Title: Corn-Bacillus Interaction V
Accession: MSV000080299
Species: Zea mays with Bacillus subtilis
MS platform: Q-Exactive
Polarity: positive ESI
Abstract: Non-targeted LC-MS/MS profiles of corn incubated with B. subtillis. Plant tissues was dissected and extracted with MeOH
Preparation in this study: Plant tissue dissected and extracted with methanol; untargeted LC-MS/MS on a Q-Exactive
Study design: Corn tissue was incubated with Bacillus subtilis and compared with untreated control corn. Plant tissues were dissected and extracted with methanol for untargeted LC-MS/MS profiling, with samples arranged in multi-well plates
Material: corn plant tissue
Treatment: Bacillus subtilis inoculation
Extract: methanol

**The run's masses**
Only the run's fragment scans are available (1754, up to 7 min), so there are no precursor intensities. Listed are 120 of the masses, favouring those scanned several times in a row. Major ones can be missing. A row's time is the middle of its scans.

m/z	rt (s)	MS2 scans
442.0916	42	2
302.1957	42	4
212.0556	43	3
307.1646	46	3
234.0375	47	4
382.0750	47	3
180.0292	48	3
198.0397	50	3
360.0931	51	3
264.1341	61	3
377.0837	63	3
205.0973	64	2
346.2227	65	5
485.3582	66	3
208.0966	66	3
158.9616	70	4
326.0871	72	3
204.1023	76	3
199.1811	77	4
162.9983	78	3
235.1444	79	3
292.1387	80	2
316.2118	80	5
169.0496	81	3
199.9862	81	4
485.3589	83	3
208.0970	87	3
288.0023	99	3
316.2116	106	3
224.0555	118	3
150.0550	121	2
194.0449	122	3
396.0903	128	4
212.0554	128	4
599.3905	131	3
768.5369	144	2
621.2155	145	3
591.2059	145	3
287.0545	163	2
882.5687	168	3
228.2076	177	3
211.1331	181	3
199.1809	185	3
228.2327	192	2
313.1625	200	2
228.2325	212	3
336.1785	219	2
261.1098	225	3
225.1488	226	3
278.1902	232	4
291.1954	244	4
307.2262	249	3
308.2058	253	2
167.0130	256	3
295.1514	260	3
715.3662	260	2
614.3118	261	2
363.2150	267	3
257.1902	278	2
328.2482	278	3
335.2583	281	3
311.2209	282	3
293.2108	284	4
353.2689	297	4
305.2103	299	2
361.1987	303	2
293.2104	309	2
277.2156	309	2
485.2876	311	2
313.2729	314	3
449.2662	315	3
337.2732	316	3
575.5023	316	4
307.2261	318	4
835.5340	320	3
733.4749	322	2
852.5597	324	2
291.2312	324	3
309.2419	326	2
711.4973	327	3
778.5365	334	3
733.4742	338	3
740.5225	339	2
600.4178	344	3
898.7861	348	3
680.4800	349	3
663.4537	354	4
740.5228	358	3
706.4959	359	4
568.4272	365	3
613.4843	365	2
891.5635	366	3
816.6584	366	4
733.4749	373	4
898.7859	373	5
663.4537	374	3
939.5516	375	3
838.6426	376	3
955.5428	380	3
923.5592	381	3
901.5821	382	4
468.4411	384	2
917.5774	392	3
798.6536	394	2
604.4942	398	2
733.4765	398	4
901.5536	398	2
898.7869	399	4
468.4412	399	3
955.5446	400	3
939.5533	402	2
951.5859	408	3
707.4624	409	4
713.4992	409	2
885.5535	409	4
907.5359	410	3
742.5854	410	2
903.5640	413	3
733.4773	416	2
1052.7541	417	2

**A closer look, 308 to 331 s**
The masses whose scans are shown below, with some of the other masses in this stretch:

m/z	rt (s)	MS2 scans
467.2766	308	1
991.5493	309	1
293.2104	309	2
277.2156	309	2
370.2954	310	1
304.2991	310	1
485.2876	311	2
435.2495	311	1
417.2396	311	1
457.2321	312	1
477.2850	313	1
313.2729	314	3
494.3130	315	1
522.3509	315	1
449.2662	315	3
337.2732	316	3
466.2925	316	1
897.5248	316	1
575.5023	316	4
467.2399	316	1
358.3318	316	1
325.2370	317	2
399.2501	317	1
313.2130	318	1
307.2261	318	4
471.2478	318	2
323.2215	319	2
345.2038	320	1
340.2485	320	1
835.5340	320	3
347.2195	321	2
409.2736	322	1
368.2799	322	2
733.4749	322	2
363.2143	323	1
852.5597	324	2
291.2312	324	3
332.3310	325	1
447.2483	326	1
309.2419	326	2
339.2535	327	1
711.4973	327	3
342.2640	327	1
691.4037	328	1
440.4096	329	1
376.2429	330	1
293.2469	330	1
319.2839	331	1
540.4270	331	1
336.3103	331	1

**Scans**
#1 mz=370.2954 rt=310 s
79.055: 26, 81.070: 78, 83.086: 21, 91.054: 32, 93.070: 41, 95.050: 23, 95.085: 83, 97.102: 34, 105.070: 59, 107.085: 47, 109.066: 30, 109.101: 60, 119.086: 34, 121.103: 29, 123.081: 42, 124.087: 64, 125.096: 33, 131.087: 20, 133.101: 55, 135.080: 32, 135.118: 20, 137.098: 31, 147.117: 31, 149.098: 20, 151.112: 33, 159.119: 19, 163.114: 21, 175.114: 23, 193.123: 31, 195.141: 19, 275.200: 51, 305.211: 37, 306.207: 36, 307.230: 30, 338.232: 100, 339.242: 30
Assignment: Peaks explained: 109.101 C8H13+, 105.070 C8H9+, 95.085 C7H11+, 81.070 C6H9+. C21H40NO4+; most likely C21H36O4 as [M+NH4]+. No structure assigned. Estimated probability 0.81.

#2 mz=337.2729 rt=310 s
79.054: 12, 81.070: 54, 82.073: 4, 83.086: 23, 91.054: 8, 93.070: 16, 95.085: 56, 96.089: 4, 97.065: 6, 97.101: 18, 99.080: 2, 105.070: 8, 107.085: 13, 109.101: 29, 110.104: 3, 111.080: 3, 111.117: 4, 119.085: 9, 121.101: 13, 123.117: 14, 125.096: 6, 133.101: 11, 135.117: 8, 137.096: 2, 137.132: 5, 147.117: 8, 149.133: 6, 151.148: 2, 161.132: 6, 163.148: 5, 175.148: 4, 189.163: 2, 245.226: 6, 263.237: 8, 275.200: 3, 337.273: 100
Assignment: Assigned product ions: 95.085 C7H11+, 81.070 C6H9+. A weak lead: MG 18:2, C21H38O4, [M+H-H2O]+. Estimated probability 0.58.

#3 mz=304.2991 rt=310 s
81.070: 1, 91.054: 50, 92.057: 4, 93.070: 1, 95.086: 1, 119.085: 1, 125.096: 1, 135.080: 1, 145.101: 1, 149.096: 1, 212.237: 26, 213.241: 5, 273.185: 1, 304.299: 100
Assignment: Assigned product ions: 212.237 C14H30N+, 91.054 C7H7+. [M]+ of C21H38N; probably Benzododecinium, CCCCCCCCCCCC[N+](C)(C)Cc1ccccc1 or a near isomer. Estimated probability 0.80. Likely class: Benzene and substituted derivatives.

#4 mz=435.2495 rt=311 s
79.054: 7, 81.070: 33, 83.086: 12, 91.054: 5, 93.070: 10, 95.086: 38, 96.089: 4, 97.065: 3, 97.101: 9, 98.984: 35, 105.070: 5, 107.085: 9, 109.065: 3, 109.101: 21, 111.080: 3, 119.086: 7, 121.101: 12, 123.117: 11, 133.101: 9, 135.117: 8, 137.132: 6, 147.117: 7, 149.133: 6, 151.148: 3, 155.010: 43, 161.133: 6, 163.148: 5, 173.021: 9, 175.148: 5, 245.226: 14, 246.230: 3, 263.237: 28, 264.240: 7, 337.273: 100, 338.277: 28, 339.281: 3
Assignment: Assigned product ions: 337.273 C21H37O3+, 155.010 C3H8O5P+, 98.984 H4O4P+, 95.086 C7H11+. A weak lead: LPA 18:2, C21H39O7P, [M+H]+. Estimated probability 0.57.

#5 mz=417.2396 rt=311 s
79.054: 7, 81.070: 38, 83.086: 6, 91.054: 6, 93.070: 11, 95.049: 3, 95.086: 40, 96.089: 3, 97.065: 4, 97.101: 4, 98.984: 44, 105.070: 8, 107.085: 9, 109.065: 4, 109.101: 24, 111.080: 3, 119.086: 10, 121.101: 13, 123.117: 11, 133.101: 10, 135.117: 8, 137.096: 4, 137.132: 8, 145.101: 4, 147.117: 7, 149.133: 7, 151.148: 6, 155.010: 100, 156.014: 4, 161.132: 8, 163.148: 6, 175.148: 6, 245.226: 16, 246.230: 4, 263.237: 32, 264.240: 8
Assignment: Elutes with scan 4, and the two masses fit one molecule, C21H39O7P, as [M+H]+ there and [M+H-H2O]+ here. The ion is then C21H38O6P+.
Candidates for C21H37O6P [M+H]+, with the chance of each:
  43% CPA(18:2(9Z,12Z)/0:0), CCCCCC=CCC=CCCCCCCCC(=O)OCC1COP(=O)(O)O1
  57% not listed

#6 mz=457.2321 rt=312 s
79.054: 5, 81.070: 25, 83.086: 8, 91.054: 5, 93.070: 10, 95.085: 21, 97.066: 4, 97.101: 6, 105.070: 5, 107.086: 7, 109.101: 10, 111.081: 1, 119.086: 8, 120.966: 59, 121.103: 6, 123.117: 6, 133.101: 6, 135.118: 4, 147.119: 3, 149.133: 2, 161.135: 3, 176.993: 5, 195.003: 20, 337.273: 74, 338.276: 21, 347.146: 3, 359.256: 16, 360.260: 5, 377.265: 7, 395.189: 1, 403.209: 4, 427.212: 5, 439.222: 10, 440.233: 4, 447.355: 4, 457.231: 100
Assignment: Comes out with scan 4, and together they fit one molecule, C21H39O7P, as [M+H]+ there and [M+Na]+ here. So this ion is probably C21H39NaO7P+.

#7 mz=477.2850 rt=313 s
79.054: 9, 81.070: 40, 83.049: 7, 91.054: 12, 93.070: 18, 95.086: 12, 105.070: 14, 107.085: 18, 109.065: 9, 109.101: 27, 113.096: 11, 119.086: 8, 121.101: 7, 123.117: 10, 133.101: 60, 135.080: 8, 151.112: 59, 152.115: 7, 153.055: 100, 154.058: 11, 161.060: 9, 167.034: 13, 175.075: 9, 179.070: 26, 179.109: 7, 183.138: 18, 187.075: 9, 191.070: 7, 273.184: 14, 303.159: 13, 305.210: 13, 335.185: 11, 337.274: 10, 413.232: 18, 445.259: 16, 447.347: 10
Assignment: Fragments: 153.055 C8H9O3+, 151.112 C10H15O+, 133.101 C10H13+, 81.070 C6H9+. The ion is C27H41O7+. Estimated probability 0.91.

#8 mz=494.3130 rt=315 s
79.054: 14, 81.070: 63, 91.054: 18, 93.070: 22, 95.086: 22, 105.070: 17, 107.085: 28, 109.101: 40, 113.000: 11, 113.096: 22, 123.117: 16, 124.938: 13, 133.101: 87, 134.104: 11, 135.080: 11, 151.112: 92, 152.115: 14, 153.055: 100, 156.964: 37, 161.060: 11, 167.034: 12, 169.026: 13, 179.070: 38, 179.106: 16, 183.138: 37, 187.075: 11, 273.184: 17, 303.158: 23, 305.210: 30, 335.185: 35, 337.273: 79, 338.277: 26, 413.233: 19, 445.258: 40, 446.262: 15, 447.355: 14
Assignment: C27H44NO7+; most likely C27H40O7 as [M+NH4]+. No structure assigned. A better scan would help confirm this. Estimated probability 0.76.

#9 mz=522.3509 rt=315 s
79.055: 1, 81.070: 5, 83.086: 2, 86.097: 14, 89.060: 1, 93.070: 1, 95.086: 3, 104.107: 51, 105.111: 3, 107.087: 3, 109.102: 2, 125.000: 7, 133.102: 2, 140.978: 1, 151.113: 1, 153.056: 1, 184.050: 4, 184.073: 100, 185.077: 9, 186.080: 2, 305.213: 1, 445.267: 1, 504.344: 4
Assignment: Fragments with one fitting formula: 104.107 C5H14NO+, 86.097 C5H12N+, 81.070 C6H9+.

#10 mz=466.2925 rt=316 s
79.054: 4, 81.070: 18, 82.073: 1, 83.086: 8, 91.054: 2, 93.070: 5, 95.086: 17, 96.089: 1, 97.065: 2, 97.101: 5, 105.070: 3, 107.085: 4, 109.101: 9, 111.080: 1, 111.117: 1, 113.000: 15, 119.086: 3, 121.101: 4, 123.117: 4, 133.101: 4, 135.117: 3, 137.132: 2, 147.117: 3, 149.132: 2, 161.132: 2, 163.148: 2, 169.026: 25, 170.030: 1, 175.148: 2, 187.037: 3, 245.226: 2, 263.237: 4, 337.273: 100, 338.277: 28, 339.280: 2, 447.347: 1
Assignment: Fragment formulas: 337.273 C21H37O3+, 169.026 C4H10O5P+, 113.000 CH6O4P+, 109.101 C8H13+, 95.086 C7H11+, 81.070 C6H9+. [M+NH4]+ of C22H41O7P; a weak lead is CCCCCC=CCC=CCCCCCCCC(=O)OCC(O)COP(=O)(O)OC or something close to it. Estimated probability 0.52. Likely class: Glycerophospholipids.

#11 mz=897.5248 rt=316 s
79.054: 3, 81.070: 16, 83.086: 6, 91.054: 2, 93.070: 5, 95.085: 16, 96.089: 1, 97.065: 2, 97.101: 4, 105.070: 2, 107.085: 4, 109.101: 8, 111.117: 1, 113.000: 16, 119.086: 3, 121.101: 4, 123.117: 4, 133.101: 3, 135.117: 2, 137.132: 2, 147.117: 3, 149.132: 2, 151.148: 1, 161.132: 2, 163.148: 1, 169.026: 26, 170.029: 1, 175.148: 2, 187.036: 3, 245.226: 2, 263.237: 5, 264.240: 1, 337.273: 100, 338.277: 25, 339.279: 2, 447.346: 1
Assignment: Elutes with scan 10, and the two masses fit one molecule, C22H41O7P, as [M+NH4]+ there and [2M+H]+ here. The ion is then C44H83O14P2+.

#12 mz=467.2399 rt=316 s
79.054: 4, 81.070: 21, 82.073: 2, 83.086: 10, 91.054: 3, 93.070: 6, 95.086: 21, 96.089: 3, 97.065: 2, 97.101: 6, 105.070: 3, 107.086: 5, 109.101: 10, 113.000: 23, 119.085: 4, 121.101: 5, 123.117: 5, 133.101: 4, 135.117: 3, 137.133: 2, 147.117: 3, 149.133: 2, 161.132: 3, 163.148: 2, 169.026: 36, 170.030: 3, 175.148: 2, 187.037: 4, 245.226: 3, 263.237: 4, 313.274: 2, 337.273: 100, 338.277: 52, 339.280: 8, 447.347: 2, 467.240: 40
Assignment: Fragments with one fitting formula: 109.101 C8H13+, 95.086 C7H11+, 93.070 C7H9+, 83.086 C6H11+, 81.070 C6H9+.

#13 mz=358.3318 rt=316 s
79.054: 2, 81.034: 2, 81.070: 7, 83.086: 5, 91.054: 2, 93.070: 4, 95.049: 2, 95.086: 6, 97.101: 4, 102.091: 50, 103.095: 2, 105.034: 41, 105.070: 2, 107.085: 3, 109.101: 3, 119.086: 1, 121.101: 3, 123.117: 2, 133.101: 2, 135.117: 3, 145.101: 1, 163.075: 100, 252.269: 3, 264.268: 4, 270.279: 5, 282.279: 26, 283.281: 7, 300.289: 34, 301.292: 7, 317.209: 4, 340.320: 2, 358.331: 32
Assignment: Assigned product ions: 300.289 C18H38NO2+, 282.279 C18H36NO+, 102.091 C5H12NO+. C21H44NO3+; most likely C21H43NO3 as [M+H]+. No structure assigned.

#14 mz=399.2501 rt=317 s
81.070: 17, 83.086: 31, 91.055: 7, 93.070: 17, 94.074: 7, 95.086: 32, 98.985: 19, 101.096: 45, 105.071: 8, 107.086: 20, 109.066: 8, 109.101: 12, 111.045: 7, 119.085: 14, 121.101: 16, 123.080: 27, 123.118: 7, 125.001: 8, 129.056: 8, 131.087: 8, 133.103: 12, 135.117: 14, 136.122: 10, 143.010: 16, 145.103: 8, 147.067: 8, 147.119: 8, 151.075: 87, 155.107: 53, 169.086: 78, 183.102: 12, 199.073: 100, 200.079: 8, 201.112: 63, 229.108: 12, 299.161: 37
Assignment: [M+H]+ of C18H39O7P; best candidate, uncertain: Tri(butoxyethyl)phosphate, CCCCOCCOP(=O)(OCCOCCCC)OCCOCCCC. Estimated probability 0.66. Likely class: Organic phosphoric acids and derivatives. A better scan would help confirm this.
Candidates for C18H39O7P [M+H]+, with the chance of each:
  66% Tri(butoxyethyl)phosphate, CCCCOCCOP(=O)(OCCOCCCC)OCCOCCCC
  11% tris(6-hydroxyhexyl) phosphate, O=P(OCCCCCCO)(OCCCCCCO)OCCCCCCO
  3% tris[2-(2-methylpropoxy)ethyl] phosphate, CC(C)COCCOP(=O)(OCCOCC(C)C)OCCOCC(C)C
  20% not listed

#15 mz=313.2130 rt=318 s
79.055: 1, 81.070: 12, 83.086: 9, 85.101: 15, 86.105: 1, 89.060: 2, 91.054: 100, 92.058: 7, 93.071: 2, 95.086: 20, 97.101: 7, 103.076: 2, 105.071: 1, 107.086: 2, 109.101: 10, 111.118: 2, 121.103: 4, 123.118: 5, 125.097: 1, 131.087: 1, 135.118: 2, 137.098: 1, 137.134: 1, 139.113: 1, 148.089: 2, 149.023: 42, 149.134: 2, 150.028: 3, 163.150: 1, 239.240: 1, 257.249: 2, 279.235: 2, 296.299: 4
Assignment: Best ion formula, uncertain: C16H29N2O4+. A better scan would help confirm this. Estimated probability 0.74.

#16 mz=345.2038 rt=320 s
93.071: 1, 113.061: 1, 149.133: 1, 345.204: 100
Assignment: Assigned product ions: 113.061 C6H9O2+, 93.071 C7H9+. C19H30NaO4+; most likely C19H30O4 as [M+Na]+. No structure assigned. Estimated probability 0.71.
Candidates for C19H30O4 [M+Na]+, with the chance of each:
  7% CC1OC(=O)C(=CCCCCCCCCCC=CC2CO2)C1O (in silico)
  5% monacolin L acid, CC1C=C2C=CC(C)C(CCC(O)CC(O)CC(=O)O)C2CC1
  88% not listed

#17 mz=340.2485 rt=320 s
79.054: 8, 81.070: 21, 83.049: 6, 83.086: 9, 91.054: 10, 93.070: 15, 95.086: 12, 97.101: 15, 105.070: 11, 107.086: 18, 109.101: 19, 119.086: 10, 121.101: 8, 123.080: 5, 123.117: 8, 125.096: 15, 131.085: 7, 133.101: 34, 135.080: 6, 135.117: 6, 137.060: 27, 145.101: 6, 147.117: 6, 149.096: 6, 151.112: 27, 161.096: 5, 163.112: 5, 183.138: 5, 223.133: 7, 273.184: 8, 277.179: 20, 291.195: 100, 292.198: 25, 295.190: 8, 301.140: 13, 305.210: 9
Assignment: Appears at about the same time as scan 16, and the two masses fit one molecule, C19H30O4, as [M+Na]+ there and [M+NH4]+ here. Peaks explained: 291.195 C18H27O3+, 277.179 C17H25O3+, 151.112 C10H15O+, 137.060 C8H9O2+, 133.101 C10H13+, 81.070 C6H9+. A weak lead: FA 18:4;O2 methyl ester, C19H30O4, [M+NH4]+. Estimated probability 0.54.

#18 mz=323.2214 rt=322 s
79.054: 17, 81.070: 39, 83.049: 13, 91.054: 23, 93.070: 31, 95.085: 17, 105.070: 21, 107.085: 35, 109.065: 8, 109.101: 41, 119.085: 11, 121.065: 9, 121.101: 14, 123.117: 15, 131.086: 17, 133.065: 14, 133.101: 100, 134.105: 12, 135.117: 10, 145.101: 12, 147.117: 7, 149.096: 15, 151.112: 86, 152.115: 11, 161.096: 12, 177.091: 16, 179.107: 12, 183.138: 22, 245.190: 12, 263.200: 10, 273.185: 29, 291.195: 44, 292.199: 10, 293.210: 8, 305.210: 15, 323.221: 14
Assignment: Elutes with scan 17, and the two masses fit one molecule, C19H30O4, as [M+NH4]+ there and [M+H]+ here. Assigned product ions: 291.195 C18H27O3+, 151.112 C10H15O+, 133.101 C10H13+, 109.101 C8H13+, 107.085 C8H11+, 81.070 C6H9+. A weak lead: FA 18:4;O2 methyl ester, C19H30O4, [M+H]+. Estimated probability 0.51.

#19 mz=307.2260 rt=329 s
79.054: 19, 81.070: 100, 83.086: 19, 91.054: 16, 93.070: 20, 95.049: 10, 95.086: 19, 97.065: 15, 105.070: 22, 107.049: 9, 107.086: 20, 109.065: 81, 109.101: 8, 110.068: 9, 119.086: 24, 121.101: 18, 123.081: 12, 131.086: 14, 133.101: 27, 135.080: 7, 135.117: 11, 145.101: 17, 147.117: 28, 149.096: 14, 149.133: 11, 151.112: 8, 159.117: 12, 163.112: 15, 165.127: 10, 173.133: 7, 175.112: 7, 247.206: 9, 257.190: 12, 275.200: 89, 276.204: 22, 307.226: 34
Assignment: Assigned ions: 275.200 C18H27O2+, 147.117 C11H15+, 133.101 C10H13+, 119.086 C9H11+, 109.065 C7H9O+, 81.070 C6H9+. Level 3: related to the [M+H]+ ion of 8-[3-oxo-2-[(E)-pent-2-enyl]cyclopenten-1-yl]octanoic acid, CCC=CCC1=C(CCCCCCCC(=O)O)CCC1=O, with +CH2 (+14.0157 Da). (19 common, 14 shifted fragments) Ion C19H31O3+, neutral C19H30O3. Likely change: one more CH2 (methylated form or homolog). The link is tentative.

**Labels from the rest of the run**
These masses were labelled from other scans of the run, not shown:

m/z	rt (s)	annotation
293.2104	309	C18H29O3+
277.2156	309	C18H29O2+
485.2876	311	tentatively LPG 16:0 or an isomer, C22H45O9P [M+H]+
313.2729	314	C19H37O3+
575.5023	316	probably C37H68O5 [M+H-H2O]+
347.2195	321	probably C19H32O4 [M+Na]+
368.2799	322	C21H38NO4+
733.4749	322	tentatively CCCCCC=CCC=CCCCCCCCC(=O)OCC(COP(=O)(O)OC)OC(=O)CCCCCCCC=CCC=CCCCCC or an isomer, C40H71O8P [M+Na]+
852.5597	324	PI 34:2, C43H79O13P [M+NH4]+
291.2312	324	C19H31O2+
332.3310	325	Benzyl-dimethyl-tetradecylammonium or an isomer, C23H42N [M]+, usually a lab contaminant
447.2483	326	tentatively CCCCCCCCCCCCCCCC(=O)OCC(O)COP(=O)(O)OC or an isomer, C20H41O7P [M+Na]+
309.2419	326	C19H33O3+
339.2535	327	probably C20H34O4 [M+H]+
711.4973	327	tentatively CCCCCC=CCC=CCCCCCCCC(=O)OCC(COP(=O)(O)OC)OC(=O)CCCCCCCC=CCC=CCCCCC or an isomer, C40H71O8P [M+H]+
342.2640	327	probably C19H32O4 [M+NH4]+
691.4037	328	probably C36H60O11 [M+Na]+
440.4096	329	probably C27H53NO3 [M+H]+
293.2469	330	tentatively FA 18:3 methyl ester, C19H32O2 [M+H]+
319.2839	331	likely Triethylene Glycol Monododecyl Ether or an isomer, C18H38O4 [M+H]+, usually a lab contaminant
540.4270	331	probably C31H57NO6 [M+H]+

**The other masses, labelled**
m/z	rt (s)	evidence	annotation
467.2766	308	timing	probably [M+H-H2O]+ of the molecule that gives 485.2876 (tentatively LPG 16:0 or an isomer)
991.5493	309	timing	probably [2M+Na]+ of the molecule that gives 485.2876 (tentatively LPG 16:0 or an isomer)
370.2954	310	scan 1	probably C21H36O4 [M+NH4]+
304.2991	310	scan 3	likely Benzododecinium or an isomer, C21H38N [M]+, usually a lab contaminant
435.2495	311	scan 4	tentatively LPA 18:2, C21H39O7P [M+H]+
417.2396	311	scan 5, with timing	probably [M+H-H2O]+ of the molecule that gives 435.2495 (tentatively LPA 18:2)
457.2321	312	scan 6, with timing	probably [M+Na]+ of the molecule that gives 435.2495 (tentatively LPA 18:2)
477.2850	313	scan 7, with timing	probably [M+H]+ of the molecule that gives 494.3130 (C27H40O7)
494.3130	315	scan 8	probably C27H40O7 [M+NH4]+
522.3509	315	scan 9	unlabelled
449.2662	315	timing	probably [M+H]+ of the molecule that gives 466.2925 (tentatively CCCCCC=CCC=CCCCCCCCC(=O)OCC(O)COP(=O)(O)OC or an isomer)
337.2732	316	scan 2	tentatively MG 18:2, C21H38O4 [M+H-H2O]+
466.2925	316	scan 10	tentatively CCCCCC=CCC=CCCCCCCCC(=O)OCC(O)COP(=O)(O)OC or an isomer, C22H41O7P [M+NH4]+
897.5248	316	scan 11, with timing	probably [2M+H]+ of the molecule that gives 466.2925 (tentatively CCCCCC=CCC=CCCCCCCCC(=O)OCC(O)COP(=O)(O)OC or an isomer)
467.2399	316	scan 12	unlabelled
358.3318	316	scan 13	probably C21H43NO3 [M+H]+
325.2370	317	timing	probably [M+H]+ of the molecule that gives 347.2195 (C19H32O4)
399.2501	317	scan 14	tentatively Tri(butoxyethyl)phosphate, C18H39O7P [M+H]+, usually a lab contaminant
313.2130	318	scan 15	tentatively C16H29N2O4+
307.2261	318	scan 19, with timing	probably [M+H-H2O]+ of the molecule that gives 347.2195 (C19H32O4)
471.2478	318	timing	probably [M+Na]+ of the molecule that gives 466.2925 (tentatively CCCCCC=CCC=CCCCCCCCC(=O)OCC(O)COP(=O)(O)OC or an isomer)
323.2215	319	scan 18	tentatively FA 18:4;O2 methyl ester, C19H30O4 [M+H]+
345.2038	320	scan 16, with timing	probably [M+Na]+ of the molecule that gives 323.2215 (tentatively FA 18:4;O2 methyl ester)
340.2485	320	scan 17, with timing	probably [M+NH4]+ of the molecule that gives 323.2215 (tentatively FA 18:4;O2 methyl ester)
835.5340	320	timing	probably [M+H]+ of the molecule that gives 852.5597 (PI 34:2)
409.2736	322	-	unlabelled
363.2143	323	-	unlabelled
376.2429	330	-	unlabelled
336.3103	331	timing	probably [M+NH4]+ of the molecule that gives 319.2839 (likely Triethylene Glycol Monododecyl Ether or an isomer), usually a lab contaminant

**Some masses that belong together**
- At 311 s, 3 masses probably come from one molecule, tentatively LPG 16:0 or an isomer (C22H45O9P): 485.2876 [M+H]+, 467.2766 [M+H-H2O]+ and 991.5493 [2M+Na]+.
- At 311 s, 3 masses probably come from one molecule, tentatively LPA 18:2 (C21H39O7P): 435.2495 [M+H]+, 457.2321 [M+Na]+ and 417.2396 [M+H-H2O]+.
- At 315 s, 2 masses probably come from one molecule, C27H40O7: 494.3130 [M+NH4]+ and 477.2850 [M+H]+.
- At 316 s, 4 masses probably come from one molecule, tentatively CCCCCC=CCC=CCCCCCCCC(=O)OCC(O)COP(=O)(O)OC or an isomer (C22H41O7P): 466.2925 [M+NH4]+, 449.2662 [M+H]+, 471.2478 [M+Na]+ and 897.5248 [2M+H]+.
- At 319 s, 3 masses probably come from one molecule, tentatively FA 18:4;O2 methyl ester (C19H30O4): 323.2215 [M+H]+, 345.2038 [M+Na]+ and 340.2485 [M+NH4]+.
- At 321 s, 3 masses probably come from one molecule, C19H32O4: 347.2195 [M+Na]+, 325.2370 [M+H]+ and 307.2261 [M+H-H2O]+.
- At 324 s, 2 masses probably come from one molecule, PI 34:2 (C43H79O13P): 852.5597 [M+NH4]+ and 835.5340 [M+H]+.
- At 331 s, 2 masses probably come from one molecule, likely Triethylene Glycol Monododecyl Ether or an isomer (C18H38O4), usually a lab contaminant: 319.2839 [M+H]+ and 336.3103 [M+NH4]+.